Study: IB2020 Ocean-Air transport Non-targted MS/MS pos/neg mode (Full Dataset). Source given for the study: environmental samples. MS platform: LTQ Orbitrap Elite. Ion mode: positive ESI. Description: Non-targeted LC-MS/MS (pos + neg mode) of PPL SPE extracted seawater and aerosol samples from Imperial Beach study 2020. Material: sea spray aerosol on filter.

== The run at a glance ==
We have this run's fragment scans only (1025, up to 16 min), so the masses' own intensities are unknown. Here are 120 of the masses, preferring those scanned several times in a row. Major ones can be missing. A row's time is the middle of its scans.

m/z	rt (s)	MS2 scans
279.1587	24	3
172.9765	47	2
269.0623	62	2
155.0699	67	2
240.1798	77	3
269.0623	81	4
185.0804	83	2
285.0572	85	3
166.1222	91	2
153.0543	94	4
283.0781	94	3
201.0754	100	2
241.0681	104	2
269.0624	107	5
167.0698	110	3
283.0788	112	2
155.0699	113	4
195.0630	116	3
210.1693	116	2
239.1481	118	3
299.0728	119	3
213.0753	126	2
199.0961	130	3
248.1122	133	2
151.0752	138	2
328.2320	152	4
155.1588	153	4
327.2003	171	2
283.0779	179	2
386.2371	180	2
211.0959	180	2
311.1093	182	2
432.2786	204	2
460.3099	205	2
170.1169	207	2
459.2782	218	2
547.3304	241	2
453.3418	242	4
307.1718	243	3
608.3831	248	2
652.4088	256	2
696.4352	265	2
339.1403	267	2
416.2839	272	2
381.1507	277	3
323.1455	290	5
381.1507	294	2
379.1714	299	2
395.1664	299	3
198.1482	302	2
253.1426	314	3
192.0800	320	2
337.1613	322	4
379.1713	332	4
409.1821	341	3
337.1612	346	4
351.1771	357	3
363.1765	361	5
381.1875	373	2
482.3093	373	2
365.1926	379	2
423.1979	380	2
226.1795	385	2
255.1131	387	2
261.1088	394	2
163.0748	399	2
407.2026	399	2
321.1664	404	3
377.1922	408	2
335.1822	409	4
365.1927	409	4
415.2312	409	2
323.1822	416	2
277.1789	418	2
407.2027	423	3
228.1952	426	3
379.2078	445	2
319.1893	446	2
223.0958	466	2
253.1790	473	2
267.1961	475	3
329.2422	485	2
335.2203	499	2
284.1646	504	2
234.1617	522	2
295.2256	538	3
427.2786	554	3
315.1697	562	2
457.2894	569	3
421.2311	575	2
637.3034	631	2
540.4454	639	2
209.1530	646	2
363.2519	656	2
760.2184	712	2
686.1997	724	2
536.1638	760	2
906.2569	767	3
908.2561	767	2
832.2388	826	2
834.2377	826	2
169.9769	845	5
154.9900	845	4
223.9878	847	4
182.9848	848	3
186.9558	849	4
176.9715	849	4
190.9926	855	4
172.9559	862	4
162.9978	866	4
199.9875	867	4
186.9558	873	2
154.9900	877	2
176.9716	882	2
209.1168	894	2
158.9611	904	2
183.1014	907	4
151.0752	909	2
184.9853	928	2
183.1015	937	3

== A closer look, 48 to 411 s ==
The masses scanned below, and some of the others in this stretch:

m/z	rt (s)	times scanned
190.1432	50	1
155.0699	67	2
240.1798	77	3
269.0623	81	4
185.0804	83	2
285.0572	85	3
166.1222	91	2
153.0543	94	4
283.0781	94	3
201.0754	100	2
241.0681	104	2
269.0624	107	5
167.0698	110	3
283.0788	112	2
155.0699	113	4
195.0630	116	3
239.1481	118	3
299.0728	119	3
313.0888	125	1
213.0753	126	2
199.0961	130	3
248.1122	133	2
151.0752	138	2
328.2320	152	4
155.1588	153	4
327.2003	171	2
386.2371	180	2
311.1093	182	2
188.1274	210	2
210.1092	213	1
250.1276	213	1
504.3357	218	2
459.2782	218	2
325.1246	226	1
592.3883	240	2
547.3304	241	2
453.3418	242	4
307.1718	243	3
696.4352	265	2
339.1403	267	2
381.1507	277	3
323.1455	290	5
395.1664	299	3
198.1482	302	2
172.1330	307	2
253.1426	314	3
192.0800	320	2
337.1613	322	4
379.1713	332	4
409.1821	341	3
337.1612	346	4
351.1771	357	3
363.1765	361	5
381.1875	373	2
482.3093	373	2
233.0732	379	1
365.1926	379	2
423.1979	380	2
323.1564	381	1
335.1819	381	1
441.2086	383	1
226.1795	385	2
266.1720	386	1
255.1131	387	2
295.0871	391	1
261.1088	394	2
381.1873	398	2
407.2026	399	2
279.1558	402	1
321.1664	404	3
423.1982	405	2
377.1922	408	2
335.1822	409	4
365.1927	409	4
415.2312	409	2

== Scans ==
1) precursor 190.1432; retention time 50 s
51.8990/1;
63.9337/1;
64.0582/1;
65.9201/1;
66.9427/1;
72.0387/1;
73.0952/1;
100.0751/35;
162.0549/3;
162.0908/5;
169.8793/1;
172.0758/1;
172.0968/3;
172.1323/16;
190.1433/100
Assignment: Candidate ion formulas, none certain: C9H20NO3+ 0.93. Top candidate: [M+H]+ of C9H19NO3. Assuming C9H20NO3+: peaks explained: 172.1323 C9H18NO2+, 100.0751 C5H10NO+. Neutral losses: H2O to 172.1323.

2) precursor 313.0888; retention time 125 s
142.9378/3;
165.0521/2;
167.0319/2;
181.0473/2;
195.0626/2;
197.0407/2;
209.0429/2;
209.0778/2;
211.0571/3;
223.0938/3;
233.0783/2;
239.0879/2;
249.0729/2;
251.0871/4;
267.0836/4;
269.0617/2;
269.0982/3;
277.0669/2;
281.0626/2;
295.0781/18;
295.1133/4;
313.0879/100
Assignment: Ion C12H18NaO8+, likely [M+Na]+ of C12H18O8; structure open. Confidence 0.78.
Annotated peaks:
- 313.0879 C12H18NaO8+ (precursor)
- 295.0781 C12H16NaO7+ loss of H2O
- 281.0626 C11H14NaO7+ loss of CH4O
- 269.0982 C11H18NaO6+ loss of CO2
- 269.0617 C10H14NaO7+ loss of C2H4O
- 267.0836 C11H16NaO6+ loss of CH2O2
- 251.0871 C11H16NaO5+ loss of CH2O3
- 249.0729 C11H14NaO5+ loss of CH2O2 + H2O
- 239.0879 C10H16NaO5+ loss of C2H2O3
- 233.0783 C11H14NaO4+ loss of CH4O4
- 223.0938 C10H16NaO4+ loss of C2H2O4
- 211.0571 C8H12NaO5+ loss of C4H6O3
- 209.0778 C9H14NaO4+ loss of C3H4O4
- 209.0429 C10H9O5+
- 197.0407 C7H10NaO5+ loss of C5H8O3
- 195.0626 C8H12NaO4+ loss of C4H6O4
- 165.0521 C7H10NaO3+ loss of C5H8O5

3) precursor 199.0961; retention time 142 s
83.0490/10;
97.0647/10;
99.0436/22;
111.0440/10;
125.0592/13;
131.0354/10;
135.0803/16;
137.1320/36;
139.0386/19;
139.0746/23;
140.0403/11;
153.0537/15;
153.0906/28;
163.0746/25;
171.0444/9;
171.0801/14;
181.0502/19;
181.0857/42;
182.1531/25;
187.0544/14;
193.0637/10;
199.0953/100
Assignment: Ion C10H15O4+, likely [M+H]+ of C10H14O4; structure open. Confidence 0.73.
Annotated peaks:
- 199.0953 C10H15O4+ (precursor)
- 181.0857 C10H13O3+ loss of H2O
- 163.0746 C10H11O2+ loss of 2 H2O
- 153.0906 C9H13O2+ loss of CH2O2
- 153.0537 C8H9O3+ loss of C2H6O
- 139.0746 C8H11O2+ loss of C2H4O2
- 139.0386 C7H7O3+ loss of C3H8O
- 135.0803 C9H11O+ loss of CH2O2 + H2O
- 125.0592 C7H9O2+ loss of C3H6O2
- 111.0440 C6H7O2+ loss of C4H8O2
- 99.0436 C5H7O2+ loss of C5H8O2
- 97.0647 C6H9O+ loss of C4H6O3
- 83.0490 C5H7O+ loss of C5H8O3

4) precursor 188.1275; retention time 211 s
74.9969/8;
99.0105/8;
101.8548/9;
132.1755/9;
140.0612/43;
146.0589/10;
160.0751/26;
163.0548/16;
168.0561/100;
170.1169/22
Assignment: Composition C9H18NO3+; not identified further. This scan alone may not settle the call.

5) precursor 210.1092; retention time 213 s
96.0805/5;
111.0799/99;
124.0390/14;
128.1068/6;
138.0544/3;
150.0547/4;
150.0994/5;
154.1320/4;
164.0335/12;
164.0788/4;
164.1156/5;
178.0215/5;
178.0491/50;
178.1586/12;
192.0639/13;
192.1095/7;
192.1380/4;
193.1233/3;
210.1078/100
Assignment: Composition C9H17NNaO3+; not identified further. This ion alone may not settle the call.

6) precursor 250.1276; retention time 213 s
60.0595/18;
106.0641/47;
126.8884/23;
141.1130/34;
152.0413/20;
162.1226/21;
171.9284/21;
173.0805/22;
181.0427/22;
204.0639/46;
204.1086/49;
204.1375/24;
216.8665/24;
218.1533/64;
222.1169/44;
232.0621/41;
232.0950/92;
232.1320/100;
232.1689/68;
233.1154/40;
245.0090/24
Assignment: Composition C10H20NO6+; not identified further. This scan alone may not settle the call.

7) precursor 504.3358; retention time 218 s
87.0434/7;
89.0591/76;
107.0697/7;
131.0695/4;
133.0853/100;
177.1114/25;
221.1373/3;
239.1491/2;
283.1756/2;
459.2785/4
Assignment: Tentatively CCOCCOCCOCCOCCOCCOCCOCCOCCOCCOCCO (C22H46O11, [M+NH4]+). Confidence 0.64. Likely class: Organooxygen compounds.
Annotated peaks:
- 177.1114 C8H17O4+
- 133.0853 C6H13O3+
- 107.0697 C4H11O3+
- 89.0591 C4H9O2+
- 87.0434 C4H7O2+
Ranked candidates for C22H46O11 [M+NH4]+:
- CCOCCOCCOCCOCCOCCOCCOCCOCCOCCOCCO: 64%
- OCCOCCOCCOCCOCCCCOCCOCCOCCOCCOCCO: 3%
- none of these: 33%

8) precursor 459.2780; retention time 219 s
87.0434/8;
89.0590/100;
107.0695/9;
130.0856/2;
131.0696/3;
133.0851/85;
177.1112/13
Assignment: [M+H]+ of C20H42O11, probably decaethylene glycol, OCCOCCOCCOCCOCCOCCOCCOCCOCCOCCO. Confidence 0.72. Likely class: Organooxygen compounds.
Annotated peaks:
- 177.1112 C8H17O4+
- 133.0851 C6H13O3+
- 107.0695 C4H11O3+
- 89.0590 C4H9O2+
- 87.0434 C4H7O2+
Ranked candidates for C20H42O11 [M+H]+:
- decaethylene glycol, OCCOCCOCCOCCOCCOCCOCCOCCOCCOCCO: 72%
- none of these: 28%

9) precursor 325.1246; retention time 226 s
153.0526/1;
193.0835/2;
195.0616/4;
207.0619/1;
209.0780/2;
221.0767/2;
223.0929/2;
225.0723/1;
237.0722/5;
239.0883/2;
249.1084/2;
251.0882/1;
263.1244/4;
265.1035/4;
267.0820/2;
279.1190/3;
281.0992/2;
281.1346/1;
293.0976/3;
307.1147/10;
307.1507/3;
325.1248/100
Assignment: Ion C14H22NaO7+, likely [M+Na]+ of C14H22O7; structure open. Confidence 0.76.
Annotated peaks:
- 325.1248 C14H22NaO7+ (precursor)
- 307.1147 C14H20NaO6+ loss of H2O
- 293.0976 C13H18NaO6+ loss of CH4O
- 281.1346 C13H22NaO5+ loss of CO2
- 281.0992 C12H18NaO6+ loss of C2H4O
- 279.1190 C13H20NaO5+ loss of CH2O2
- 267.0820 C11H16NaO6+ loss of C3H6O
- 265.1035 C12H18NaO5+ loss of C2H4O2
- 263.1244 C13H20NaO4+ loss of CH2O3
- 251.0882 C11H16NaO5+ loss of C3H6O2
- 249.1084 C12H18NaO4+ loss of C2H4O3
- 239.0883 C10H16NaO5+ loss of C4H6O2
- 237.0722 C10H14NaO5+ loss of C4H8O2
- 225.0723 C9H14NaO5+ loss of C5H8O2
- 223.0929 C10H16NaO4+ loss of C4H6O3
- 221.0767 C10H14NaO4+ loss of C4H8O3
- 209.0780 C9H14NaO4+ loss of C5H8O3
- 207.0619 C9H12NaO4+ loss of C5H10O3
- 195.0616 C8H12NaO4+ loss of C6H10O3
- 193.0835 C9H14NaO3+ loss of C5H8O4

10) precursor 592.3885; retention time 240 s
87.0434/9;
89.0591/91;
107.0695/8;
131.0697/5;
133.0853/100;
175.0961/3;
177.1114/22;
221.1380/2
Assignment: Ion C26H58NO13+, likely [M+NH4]+ of C26H54O13; structure open. Confidence 0.77. Likely class: Organooxygen compounds.
Annotated peaks:
- 177.1114 C8H17O4+
- 133.0853 C6H13O3+
- 131.0697 C6H11O3+
- 107.0695 C4H11O3+
- 89.0591 C4H9O2+
- 87.0434 C4H7O2+
Ranked candidates for C26H54O13 [M+NH4]+:
- CCOCCOCCOCCOCCOCCOCCOCCOCCOCCOCCOCCOCCO: 43%
- OCCOCCOCCOCCOCCOCCCCOCCOCCOCCOCCOCCOCCO: 5%
- none of these: 52%

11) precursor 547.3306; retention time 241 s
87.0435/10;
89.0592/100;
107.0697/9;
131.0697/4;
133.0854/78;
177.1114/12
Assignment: [M+H]+ of C24H50O13, probably dodecaethylene glycol, OCCOCCOCCOCCOCCOCCOCCOCCOCCOCCOCCOCCO. Confidence 0.84. Likely class: Organooxygen compounds.
Annotated peaks:
- 177.1114 C8H17O4+
- 133.0854 C6H13O3+
- 107.0697 C4H11O3+
- 89.0592 C4H9O2+
- 87.0435 C4H7O2+
Ranked candidates for C24H50O13 [M+H]+:
- dodecaethylene glycol, OCCOCCOCCOCCOCCOCCOCCOCCOCCOCCOCCOCCO: 84%
- none of these: 16%

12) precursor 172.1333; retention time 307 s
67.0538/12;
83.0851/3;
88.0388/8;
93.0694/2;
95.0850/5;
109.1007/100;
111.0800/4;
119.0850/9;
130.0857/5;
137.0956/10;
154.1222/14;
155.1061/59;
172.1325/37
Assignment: Ion C9H18NO2+, likely [M+NH4]+ of C9H14O2; structure open. Confidence 0.81.
Annotated peaks:
- 172.1325 C9H18NO2+ (precursor)
- 155.1061 C9H15O2+ loss of NH3
- 154.1222 C9H16NO+ loss of H2O
- 137.0956 C9H13O+ loss of H2O + NH3
- 119.0850 C9H11+ loss of 2 H2O + NH3
- 111.0800 C7H11O+ loss of C2H7NO
- 109.1007 C8H13+ loss of CH5NO2
- 95.0850 C7H11+ loss of C2H7NO2
- 67.0538 C5H7+ loss of C4H11NO2

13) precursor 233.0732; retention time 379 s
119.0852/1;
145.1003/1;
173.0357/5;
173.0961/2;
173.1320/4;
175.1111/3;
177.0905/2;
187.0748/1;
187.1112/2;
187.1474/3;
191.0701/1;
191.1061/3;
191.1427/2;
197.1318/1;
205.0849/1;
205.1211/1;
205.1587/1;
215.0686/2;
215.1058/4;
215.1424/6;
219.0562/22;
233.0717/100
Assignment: Small ions: 145.1003 C11H13+, 119.0852 C9H11+.

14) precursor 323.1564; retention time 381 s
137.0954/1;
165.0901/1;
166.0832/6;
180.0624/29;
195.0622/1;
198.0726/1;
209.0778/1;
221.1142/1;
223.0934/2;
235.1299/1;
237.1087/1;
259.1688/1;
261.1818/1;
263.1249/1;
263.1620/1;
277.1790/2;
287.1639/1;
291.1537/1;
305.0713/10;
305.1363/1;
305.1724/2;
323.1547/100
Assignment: Ion formula probably C14H24N2NaO5+. This scan alone may not settle the call. Confidence 0.81.
Annotated peaks:
- 323.1547 C14H24N2NaO5+ (precursor)
- 263.1249 C13H20NaO4+ loss of CH4N2O
- 223.0934 C10H16NaO4+ loss of C4H8N2O
- 180.0624 C7H11NNaO3+ loss of C7H13NO2
- 166.0832 C7H13NNaO2+ loss of C7H11NO3

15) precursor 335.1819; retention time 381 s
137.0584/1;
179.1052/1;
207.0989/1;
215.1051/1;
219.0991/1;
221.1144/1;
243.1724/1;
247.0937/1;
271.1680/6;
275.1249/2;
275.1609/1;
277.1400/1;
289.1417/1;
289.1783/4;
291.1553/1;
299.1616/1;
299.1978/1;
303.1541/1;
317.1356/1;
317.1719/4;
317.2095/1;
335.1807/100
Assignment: Ion formula probably C17H28NaO5+. The call may need more than this one scan. Confidence 0.69.
Annotated peaks:
- 335.1807 C17H28NaO5+ (precursor)
- 317.1719 C17H26NaO4+ loss of H2O
- 291.1553 C15H24NaO4+ loss of C2H4O
- 277.1400 C14H22NaO4+ loss of C3H6O
- 275.1609 C15H24NaO3+ loss of C2H4O2
- 275.1249 C14H20NaO4+ loss of C3H8O
- 247.0937 C12H16NaO4+ loss of C5H12O
- 243.1724 C17H23O+
- 221.1144 C11H18NaO3+ loss of C6H10O2
- 219.0991 C11H16NaO3+ loss of C6H12O2
- 215.1051 C14H15O2+
- 207.0989 C10H16NaO3+ loss of C7H12O2
- 179.1052 C11H15O2+ loss of C6H13NaO3
- 137.0584 C8H9O2+ loss of C9H19NaO3

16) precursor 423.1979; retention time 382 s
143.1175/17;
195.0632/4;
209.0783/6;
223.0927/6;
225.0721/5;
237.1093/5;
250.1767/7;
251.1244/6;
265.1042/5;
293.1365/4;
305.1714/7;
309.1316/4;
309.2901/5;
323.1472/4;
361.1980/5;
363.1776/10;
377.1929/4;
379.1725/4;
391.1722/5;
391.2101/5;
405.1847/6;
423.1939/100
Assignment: Neutral losses: CH4O to 391.1722, CH2O2 to 377.1929, C2H4O2 to 363.1776. Small ions: 143.1175 C7H15N2O+.

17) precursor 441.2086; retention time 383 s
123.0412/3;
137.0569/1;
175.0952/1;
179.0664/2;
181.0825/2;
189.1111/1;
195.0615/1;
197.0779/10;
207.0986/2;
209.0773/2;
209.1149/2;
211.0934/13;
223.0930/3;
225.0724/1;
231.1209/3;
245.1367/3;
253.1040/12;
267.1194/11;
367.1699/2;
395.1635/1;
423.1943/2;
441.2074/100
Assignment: Ion formula probably C20H34NaO9+.
Annotated peaks:
- 441.2074 C20H34NaO9+ (precursor)
- 367.1699 C17H28NaO7+ loss of C3H6O2
- 267.1194 C12H20NaO5+ loss of C8H14O4
- 253.1040 C11H18NaO5+ loss of C9H16O4
- 245.1367 C12H21O5+ loss of C8H13NaO4
- 231.1209 C11H19O5+
- 225.0724 C9H14NaO5+
- 223.0930 C10H16NaO4+
- 211.0934 C9H16NaO4+
- 209.1149 C10H18NaO3+
- 209.0773 C9H14NaO4+
- 207.0986 C10H16NaO3+
- 197.0779 C8H14NaO4+
- 195.0615 C8H12NaO4+
- 189.1111 C9H17O4+
- 181.0825 C8H14NaO3+
- 179.0664 C8H12NaO3+
- 175.0952 C8H15O4+
- 137.0569 C6H10NaO2+
- 123.0412 C5H8NaO2+

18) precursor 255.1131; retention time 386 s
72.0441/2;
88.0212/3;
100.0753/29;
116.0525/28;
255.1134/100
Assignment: Tentatively diethylcarbamothioyl N,N-diethylcarbamate, CCN(CC)C(=O)OC(=S)N(CC)CC (C10H20N2O2S, [M+Na]+). Confidence 0.57.
Annotated peaks:
- 255.1134 C10H20N2NaO2S+ (precursor)
- 116.0525 C5H10NS+ loss of C5H10NNaO2
- 100.0753 C5H10NO+ loss of C5H10NNaOS
- 88.0212 C3H6NS+ loss of C7H14NNaO2
- 72.0441 C3H6NO+ loss of C7H14NNaOS

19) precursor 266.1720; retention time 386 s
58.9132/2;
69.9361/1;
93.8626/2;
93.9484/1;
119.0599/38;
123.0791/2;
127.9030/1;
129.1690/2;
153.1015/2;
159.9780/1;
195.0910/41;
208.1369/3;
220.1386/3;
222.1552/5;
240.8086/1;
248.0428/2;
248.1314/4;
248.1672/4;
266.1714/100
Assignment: Composition C13H25NNaO3+; not identified further. This ion alone may not settle the call.

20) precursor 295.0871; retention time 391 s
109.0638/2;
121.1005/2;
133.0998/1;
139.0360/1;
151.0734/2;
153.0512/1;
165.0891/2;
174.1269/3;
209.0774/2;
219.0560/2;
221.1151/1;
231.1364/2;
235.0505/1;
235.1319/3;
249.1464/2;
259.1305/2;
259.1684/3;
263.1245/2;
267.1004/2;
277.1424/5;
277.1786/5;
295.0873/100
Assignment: Ion formula probably C19H16ClO+. This ion alone may not settle the call.

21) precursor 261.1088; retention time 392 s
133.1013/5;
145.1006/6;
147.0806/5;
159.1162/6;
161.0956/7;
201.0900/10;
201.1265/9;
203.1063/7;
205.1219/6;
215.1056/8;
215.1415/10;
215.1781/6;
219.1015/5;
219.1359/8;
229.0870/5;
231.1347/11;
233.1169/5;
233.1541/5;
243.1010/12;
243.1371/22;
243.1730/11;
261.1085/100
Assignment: Ion formula probably C13H18NaO4+. This scan alone may not settle the call.

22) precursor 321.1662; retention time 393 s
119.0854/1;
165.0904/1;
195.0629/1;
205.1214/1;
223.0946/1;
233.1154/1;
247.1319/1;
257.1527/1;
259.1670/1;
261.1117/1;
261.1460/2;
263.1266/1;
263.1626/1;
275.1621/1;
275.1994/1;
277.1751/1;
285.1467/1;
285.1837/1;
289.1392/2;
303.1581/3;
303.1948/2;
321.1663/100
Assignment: Ion C16H26NaO5+, likely [M+Na]+ of C16H26O5; structure open.

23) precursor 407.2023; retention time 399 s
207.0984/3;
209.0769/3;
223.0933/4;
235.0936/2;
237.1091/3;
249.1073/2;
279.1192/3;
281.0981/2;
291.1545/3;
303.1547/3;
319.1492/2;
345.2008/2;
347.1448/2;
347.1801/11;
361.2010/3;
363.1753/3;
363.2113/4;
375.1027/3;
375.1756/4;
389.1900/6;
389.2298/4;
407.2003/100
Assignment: Ion C20H32NaO7+, likely [M+Na]+ of C20H32O7; structure open. Confidence 0.78.
Annotated peaks:
- 407.2003 C20H32NaO7+ (precursor)
- 375.1756 C19H28NaO6+ loss of CH4O
- 363.1753 C18H28NaO6+ loss of C2H4O
- 347.1448 C17H24NaO6+ loss of C3H8O
- 319.1492 C16H24NaO5+ loss of C4H8O2
- 303.1547 C16H24NaO4+ loss of C4H8O3
- 291.1545 C15H24NaO4+ loss of C5H8O3
- 281.0981 C12H18NaO6+ loss of C8H14O
- 279.1192 C13H20NaO5+ loss of C7H12O2
- 237.1091 C11H18NaO4+ loss of C9H14O3
- 235.0936 C11H16NaO4+ loss of C9H16O3
- 223.0933 C10H16NaO4+ loss of C10H16O3
- 209.0769 C9H14NaO4+ loss of C11H18O3
- 207.0984 C10H16NaO3+

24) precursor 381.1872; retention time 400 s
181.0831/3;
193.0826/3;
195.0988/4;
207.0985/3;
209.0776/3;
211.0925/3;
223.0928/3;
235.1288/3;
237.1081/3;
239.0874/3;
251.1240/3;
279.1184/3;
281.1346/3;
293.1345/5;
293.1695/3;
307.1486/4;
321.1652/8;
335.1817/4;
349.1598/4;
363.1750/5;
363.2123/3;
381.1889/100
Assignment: Ion formula probably C18H30NaO7+. Confidence 0.63.
Annotated peaks:
- 381.1889 C18H30NaO7+ (precursor)
- 363.1750 C18H28NaO6+ loss of H2O
- 349.1598 C17H26NaO6+ loss of CH4O
- 335.1817 C17H28NaO5+ loss of CH2O2
- 321.1652 C16H26NaO5+ loss of C2H4O2
- 293.1345 C14H22NaO5+ loss of C4H8O2
- 281.1346 C13H22NaO5+ loss of C5H8O2
- 279.1184 C13H20NaO5+ loss of C5H10O2
- 251.1240 C12H20NaO4+ loss of C6H10O3
- 239.0874 C10H16NaO5+ loss of C8H14O2
- 237.1081 C11H18NaO4+ loss of C7H12O3
- 235.1288 C12H20NaO3+ loss of C6H10O4
- 223.0928 C10H16NaO4+ loss of C8H14O3
- 211.0925 C9H16NaO4+ loss of C9H14O3
- 209.0776 C9H14NaO4+ loss of C9H16O3
- 207.0985 C10H16NaO3+ loss of C8H14O4
- 195.0988 C9H16NaO3+ loss of C9H14O4
- 193.0826 C9H14NaO3+ loss of C9H16O4
- 181.0831 C8H14NaO3+

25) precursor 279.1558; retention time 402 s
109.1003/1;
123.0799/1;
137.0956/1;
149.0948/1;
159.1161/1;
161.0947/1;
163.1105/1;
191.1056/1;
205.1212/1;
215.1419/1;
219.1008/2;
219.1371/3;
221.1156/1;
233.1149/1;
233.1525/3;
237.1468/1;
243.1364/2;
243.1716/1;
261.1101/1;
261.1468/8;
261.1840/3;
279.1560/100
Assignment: Neutral losses: C2H6O to 233.1149. Small ions: 137.0956 C9H13O+, 123.0799 C8H11O+, 109.1003 C8H13+.

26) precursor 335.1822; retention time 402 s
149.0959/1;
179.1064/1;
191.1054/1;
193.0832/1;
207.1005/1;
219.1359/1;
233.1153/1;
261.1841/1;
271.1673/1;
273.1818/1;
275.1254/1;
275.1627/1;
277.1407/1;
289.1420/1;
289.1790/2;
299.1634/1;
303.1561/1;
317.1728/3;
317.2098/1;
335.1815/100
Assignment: Ion formula probably C17H28NaO5+. The call may need more than this one scan.

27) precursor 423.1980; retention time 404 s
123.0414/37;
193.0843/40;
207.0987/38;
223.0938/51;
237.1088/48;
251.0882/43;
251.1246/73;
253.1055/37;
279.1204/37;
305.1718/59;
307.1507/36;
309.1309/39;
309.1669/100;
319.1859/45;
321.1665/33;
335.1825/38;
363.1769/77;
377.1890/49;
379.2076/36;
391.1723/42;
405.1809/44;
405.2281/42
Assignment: Neutral losses: CH4O to 391.1723, CO2 to 379.2076, C2H4O2 to 363.1769.

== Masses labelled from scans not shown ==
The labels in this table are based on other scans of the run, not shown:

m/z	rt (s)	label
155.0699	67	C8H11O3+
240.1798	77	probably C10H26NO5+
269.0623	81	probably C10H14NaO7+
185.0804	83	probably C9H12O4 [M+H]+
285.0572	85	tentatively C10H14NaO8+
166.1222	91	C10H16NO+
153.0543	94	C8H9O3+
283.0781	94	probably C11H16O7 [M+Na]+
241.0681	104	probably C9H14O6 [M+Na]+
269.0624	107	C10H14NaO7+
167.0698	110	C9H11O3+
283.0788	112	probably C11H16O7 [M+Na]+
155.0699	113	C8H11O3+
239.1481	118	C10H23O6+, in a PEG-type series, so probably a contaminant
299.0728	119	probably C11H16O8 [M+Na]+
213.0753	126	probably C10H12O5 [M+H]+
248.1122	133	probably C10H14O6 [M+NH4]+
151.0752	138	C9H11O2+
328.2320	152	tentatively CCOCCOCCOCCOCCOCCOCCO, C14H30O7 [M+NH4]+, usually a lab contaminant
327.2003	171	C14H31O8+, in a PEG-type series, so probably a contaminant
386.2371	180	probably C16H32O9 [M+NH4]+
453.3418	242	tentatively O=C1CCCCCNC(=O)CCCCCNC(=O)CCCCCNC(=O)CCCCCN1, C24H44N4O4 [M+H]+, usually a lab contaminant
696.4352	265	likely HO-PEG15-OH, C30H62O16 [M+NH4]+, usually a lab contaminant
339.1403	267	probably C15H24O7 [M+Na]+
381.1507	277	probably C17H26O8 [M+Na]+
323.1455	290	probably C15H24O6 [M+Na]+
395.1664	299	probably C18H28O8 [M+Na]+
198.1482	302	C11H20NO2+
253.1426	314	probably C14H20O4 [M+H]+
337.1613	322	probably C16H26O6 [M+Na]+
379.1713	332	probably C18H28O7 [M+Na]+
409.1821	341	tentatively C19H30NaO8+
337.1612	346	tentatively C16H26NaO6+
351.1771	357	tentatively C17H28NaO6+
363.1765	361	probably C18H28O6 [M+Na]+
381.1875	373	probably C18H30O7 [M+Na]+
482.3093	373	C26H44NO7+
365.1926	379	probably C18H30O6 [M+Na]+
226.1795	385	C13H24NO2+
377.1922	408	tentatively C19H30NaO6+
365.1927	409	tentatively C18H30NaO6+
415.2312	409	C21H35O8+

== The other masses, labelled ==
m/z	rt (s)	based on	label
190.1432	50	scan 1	unlabelled
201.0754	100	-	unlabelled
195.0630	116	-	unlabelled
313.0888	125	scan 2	probably C12H18O8 [M+Na]+
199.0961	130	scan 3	probably C10H14O4 [M+H]+
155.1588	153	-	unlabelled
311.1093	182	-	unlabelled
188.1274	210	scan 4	probably C9H18NO3+
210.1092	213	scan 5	probably C9H17NNaO3+
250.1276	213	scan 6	probably C10H20NO6+
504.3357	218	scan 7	tentatively CCOCCOCCOCCOCCOCCOCCOCCOCCOCCOCCO, C22H46O11 [M+NH4]+, usually a lab contaminant
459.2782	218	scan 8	likely decaethylene glycol, C20H42O11 [M+H]+, usually a lab contaminant
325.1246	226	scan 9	probably C14H22O7 [M+Na]+
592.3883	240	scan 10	probably C26H54O13 [M+NH4]+, in a PEG-type series, so probably a contaminant
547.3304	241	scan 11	likely dodecaethylene glycol, C24H50O13 [M+H]+, usually a lab contaminant
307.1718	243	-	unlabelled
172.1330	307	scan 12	probably C9H14O2 [M+NH4]+
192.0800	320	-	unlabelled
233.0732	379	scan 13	unlabelled
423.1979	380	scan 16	unlabelled
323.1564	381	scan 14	tentatively C14H24N2NaO5+
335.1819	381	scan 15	tentatively C17H28NaO5+
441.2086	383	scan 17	tentatively C20H34NaO9+
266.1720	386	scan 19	probably C13H25NNaO3+
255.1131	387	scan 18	tentatively diethylcarbamothioyl N,N-diethylcarbamate, C10H20N2O2S [M+Na]+
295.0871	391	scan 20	tentatively C19H16ClO+
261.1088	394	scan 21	tentatively C13H18NaO4+
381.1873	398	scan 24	tentatively C18H30NaO7+
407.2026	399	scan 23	probably C20H32O7 [M+Na]+
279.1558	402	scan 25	unlabelled
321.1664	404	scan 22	probably C16H26O5 [M+Na]+
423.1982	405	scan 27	unlabelled
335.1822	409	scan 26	tentatively C17H28NaO5+